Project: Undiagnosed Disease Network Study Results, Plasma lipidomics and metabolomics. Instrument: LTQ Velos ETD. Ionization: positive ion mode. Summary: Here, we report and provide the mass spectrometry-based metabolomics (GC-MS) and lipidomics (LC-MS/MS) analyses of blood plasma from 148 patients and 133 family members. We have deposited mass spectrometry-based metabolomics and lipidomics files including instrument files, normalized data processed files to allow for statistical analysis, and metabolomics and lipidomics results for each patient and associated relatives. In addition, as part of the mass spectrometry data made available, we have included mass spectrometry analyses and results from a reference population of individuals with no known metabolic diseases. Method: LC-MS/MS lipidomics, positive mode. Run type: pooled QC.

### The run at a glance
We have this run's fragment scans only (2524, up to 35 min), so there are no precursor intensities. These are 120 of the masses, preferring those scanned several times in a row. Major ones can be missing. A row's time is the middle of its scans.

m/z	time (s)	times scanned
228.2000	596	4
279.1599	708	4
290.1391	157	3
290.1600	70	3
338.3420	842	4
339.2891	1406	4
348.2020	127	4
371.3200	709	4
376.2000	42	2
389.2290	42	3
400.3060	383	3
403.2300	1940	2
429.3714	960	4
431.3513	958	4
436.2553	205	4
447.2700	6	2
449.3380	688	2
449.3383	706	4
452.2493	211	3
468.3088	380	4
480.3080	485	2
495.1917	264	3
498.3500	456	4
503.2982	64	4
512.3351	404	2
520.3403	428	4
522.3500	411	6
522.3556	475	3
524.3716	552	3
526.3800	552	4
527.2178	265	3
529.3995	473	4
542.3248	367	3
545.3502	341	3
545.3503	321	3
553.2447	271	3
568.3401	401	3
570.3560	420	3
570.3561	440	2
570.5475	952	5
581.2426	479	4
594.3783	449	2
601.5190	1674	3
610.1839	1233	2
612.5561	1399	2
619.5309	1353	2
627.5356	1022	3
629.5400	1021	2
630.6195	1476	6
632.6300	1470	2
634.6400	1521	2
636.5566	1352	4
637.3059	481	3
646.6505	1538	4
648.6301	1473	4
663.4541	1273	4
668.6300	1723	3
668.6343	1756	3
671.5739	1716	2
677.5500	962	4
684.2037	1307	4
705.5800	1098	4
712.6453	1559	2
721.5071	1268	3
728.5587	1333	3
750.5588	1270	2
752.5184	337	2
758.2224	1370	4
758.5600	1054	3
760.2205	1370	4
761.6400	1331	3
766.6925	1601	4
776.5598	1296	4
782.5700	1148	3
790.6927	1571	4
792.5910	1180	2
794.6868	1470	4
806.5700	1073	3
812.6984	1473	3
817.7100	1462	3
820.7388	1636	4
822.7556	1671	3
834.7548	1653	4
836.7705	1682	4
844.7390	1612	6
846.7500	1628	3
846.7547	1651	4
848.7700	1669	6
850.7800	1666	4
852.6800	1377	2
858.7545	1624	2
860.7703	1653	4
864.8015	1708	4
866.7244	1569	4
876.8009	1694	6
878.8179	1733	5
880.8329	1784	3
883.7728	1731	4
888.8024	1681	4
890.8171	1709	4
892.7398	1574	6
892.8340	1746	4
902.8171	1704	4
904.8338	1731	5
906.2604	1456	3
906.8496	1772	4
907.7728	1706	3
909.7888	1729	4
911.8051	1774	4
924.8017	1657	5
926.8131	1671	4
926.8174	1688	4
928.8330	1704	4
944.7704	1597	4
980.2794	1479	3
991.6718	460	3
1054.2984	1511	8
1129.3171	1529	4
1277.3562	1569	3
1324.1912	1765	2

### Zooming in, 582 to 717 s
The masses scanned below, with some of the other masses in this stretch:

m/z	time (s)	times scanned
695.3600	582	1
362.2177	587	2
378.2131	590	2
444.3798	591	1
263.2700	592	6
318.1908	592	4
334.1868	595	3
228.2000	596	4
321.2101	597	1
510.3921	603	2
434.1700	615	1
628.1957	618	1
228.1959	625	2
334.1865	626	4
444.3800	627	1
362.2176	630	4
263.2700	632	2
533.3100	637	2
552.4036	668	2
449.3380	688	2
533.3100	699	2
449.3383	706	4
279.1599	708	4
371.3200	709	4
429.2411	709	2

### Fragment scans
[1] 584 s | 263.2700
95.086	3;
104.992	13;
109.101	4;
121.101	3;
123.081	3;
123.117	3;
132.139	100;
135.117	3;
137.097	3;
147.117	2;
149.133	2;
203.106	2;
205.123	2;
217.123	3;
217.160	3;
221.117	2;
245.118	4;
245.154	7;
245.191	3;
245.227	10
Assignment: Best ion formula, uncertain: C14H35N2O2+.
Assigned peaks: 132.139 = C7H18NO+

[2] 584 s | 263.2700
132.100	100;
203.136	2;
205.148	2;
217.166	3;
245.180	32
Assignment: Best ion formula, uncertain: C14H35N2O2+. This scan alone may not settle the call. Some main peaks are unassigned, so the spectrum may be mixed.

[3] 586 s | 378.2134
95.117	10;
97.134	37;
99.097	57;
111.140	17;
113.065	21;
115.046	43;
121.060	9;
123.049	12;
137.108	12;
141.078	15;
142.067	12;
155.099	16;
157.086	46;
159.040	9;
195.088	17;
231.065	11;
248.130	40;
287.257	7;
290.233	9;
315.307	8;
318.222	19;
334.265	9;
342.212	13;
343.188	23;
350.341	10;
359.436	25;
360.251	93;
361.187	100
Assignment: Best ion formula, uncertain: C17H32NO8+. This scan alone may not settle the call.

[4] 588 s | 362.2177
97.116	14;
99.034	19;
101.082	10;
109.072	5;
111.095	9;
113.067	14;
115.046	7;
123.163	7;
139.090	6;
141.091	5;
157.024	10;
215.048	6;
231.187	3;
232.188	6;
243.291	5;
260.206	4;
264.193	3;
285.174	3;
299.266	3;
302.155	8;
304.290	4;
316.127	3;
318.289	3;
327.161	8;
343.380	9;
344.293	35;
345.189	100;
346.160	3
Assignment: Ion C17H32NO7+, likely [M+NH4]+ of C17H28O7; structure open. This scan alone may not settle the call.
Assigned peaks: 345.189 = C17H29O7+ (loss of NH3) | 141.091 = C8H13O2+

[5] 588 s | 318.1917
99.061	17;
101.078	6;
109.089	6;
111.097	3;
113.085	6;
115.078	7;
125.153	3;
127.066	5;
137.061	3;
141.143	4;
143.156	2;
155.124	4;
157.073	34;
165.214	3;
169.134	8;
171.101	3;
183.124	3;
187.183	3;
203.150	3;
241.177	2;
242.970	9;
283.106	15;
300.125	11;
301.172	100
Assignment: Composition C15H28NO6+; not identified further. This scan alone may not settle the call. Some main peaks are unassigned, so the spectrum may be mixed.

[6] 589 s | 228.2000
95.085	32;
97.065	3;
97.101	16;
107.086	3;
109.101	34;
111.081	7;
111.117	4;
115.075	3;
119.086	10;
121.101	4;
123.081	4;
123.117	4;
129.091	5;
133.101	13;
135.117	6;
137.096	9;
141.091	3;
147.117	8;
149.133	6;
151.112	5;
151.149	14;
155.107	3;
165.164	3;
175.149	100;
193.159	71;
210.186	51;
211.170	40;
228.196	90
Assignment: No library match. No formula scored well.

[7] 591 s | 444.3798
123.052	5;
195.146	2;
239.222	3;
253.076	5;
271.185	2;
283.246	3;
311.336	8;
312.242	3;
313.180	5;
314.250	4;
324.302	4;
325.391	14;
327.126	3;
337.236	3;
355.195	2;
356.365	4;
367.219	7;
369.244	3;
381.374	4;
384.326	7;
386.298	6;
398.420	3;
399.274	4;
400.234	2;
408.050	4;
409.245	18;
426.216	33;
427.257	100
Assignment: Best ion formula, uncertain: C24H50N3O4+. This scan alone may not settle the call. Some main peaks are unassigned, so the spectrum may be mixed.

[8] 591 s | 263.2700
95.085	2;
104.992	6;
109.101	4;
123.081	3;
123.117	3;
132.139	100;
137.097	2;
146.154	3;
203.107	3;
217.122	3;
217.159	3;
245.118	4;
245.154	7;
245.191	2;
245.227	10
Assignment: Best ion formula, uncertain: C14H35N2O2+.
Assigned peaks: 132.139 = C7H18NO+

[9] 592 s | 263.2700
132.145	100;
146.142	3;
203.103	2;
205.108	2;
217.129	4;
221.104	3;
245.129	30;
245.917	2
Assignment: Best ion formula, uncertain: C14H35N2O2+. This scan alone may not settle the call. Some main peaks are unassigned, so the spectrum may be mixed.

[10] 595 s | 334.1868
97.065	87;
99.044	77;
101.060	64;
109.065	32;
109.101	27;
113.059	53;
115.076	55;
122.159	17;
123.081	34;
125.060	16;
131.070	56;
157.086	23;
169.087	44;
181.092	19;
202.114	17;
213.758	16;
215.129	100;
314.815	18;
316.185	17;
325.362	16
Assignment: Best ion formula, uncertain: C15H28NO7+. The call may need more than this one scan.
Assigned peaks: 215.129 = C11H19O4+ | 169.087 = C9H13O3+ | 157.086 = C8H13O3+ | 131.070 = C6H11O3+ | 125.060 = C7H9O2+ | 123.081 = C8H11O+ | 115.076 = C6H11O2+ | 113.059 = C6H9O2+ | 109.101 = C8H13+ | 109.065 = C7H9O+ | 101.060 = C5H9O2+ | 99.044 = C5H7O2+ | 97.065 = C6H9O+

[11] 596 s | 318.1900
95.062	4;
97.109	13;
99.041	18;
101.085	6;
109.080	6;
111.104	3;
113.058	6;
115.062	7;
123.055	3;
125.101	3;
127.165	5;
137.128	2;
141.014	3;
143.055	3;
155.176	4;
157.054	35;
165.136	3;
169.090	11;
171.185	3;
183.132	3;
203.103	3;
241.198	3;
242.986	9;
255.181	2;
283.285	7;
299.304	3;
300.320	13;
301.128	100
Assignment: Composition C15H28NO6+; not identified further. This scan alone may not settle the call. Some main peaks are unassigned, so the spectrum may be mixed.

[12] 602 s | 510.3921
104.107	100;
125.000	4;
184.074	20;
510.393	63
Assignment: Probably LPC O-18:0, C26H56NO6P, as [M+H]+.
Assigned peaks: 510.393 = C26H57NO6P+ (precursor) | 184.074 = C5H15NO4P+ | 104.107 = C5H14NO+

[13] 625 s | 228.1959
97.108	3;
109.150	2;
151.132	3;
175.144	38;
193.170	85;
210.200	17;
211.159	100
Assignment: Best ion formula, uncertain: C13H26NO2+. This scan alone may not settle the call. Some main peaks are unassigned, so the spectrum may be mixed.

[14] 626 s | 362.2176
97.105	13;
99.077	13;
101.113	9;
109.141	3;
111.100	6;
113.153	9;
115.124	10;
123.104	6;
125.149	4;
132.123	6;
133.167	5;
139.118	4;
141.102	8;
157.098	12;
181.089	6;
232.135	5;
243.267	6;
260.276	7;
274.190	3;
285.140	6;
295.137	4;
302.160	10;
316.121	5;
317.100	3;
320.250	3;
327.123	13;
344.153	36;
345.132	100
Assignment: Composition C17H32NO7+; not identified further. This scan alone may not settle the call.

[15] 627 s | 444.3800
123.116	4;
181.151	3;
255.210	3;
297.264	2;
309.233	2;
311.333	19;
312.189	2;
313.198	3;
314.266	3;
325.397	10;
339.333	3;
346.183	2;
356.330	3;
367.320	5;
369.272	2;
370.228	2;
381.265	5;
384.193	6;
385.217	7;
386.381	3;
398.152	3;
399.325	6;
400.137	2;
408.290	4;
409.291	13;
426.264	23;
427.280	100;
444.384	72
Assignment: Likely siloxane background ion. This scan alone may not settle the call.

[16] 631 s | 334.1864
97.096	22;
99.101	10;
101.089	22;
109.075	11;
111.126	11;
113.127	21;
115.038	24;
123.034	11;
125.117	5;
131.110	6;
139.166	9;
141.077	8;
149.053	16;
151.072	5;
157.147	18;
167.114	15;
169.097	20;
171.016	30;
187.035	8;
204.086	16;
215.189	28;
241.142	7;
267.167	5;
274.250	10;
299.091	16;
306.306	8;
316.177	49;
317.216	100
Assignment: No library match. No formula scored well. Losses from the precursor: H2O to 316.177. Small ions: 141.077 C5H9N4O+.

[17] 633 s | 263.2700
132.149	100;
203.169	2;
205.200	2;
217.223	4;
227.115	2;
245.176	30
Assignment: Best ion formula, uncertain: C14H35N2O2+. This scan alone may not settle the call. Some main peaks are unassigned, so the spectrum may be mixed.

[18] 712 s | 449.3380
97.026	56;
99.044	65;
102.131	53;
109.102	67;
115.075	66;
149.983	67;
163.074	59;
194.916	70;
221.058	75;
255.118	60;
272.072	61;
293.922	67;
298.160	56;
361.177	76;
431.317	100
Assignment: Best ion formula, uncertain: C26H45N2O4+. This scan alone may not settle the call.

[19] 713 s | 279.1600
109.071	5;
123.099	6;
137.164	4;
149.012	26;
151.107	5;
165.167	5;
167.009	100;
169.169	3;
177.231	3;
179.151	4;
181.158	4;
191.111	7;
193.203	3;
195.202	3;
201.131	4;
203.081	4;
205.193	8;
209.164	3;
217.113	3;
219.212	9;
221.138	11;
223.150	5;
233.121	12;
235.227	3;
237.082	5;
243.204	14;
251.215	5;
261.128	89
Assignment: Best ion formula, uncertain: C16H23O4+. This scan alone may not settle the call. Some main peaks are unassigned, so the spectrum may be mixed.

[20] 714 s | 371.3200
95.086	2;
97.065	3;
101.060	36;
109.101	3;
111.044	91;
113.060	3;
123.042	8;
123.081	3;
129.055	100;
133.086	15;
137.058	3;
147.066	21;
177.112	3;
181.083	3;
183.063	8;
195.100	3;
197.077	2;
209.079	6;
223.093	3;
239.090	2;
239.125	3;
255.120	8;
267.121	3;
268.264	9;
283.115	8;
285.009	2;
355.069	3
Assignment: Likely siloxane background ion. This scan alone may not settle the call.

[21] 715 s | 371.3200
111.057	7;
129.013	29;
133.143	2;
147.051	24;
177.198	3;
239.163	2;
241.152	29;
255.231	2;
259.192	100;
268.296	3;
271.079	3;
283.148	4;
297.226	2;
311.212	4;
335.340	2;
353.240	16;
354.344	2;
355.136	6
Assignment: Likely siloxane background ion. This scan alone may not settle the call.

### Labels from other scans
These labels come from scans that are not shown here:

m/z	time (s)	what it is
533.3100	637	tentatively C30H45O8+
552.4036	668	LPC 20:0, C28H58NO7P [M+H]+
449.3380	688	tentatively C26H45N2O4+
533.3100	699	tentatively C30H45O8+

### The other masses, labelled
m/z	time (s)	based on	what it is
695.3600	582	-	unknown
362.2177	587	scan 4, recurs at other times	probably C17H28O7 [M+NH4]+ (perhaps background, or a peak's tail)
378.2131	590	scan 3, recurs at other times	tentatively C17H32NO8+ (perhaps background, or a peak's tail)
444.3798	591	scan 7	tentatively C24H50N3O4+ (the spectrum may be mixed)
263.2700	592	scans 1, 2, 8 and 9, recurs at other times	tentatively C14H35N2O2+ (perhaps background, or a peak's tail)
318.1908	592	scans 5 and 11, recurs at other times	probably C15H28NO6+ (the spectrum may be mixed) (perhaps background, or a peak's tail)
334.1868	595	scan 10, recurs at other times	tentatively C15H28NO7+ (perhaps background, or a peak's tail)
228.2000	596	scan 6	unknown
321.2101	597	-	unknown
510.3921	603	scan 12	likely LPC O-18:0, C26H56NO6P [M+H]+
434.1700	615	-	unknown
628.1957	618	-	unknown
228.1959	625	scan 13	tentatively C13H26NO2+ (the spectrum may be mixed)
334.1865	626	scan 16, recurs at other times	unknown (perhaps background, or a peak's tail)
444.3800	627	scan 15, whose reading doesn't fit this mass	unknown
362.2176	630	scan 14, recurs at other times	probably C17H32NO7+ (perhaps background, or a peak's tail)
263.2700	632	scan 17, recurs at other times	tentatively C14H35N2O2+ (the spectrum may be mixed) (perhaps background, or a peak's tail)
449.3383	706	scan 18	tentatively C26H45N2O4+
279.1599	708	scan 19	tentatively C16H23O4+ (the spectrum may be mixed)
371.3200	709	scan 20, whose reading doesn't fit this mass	unknown
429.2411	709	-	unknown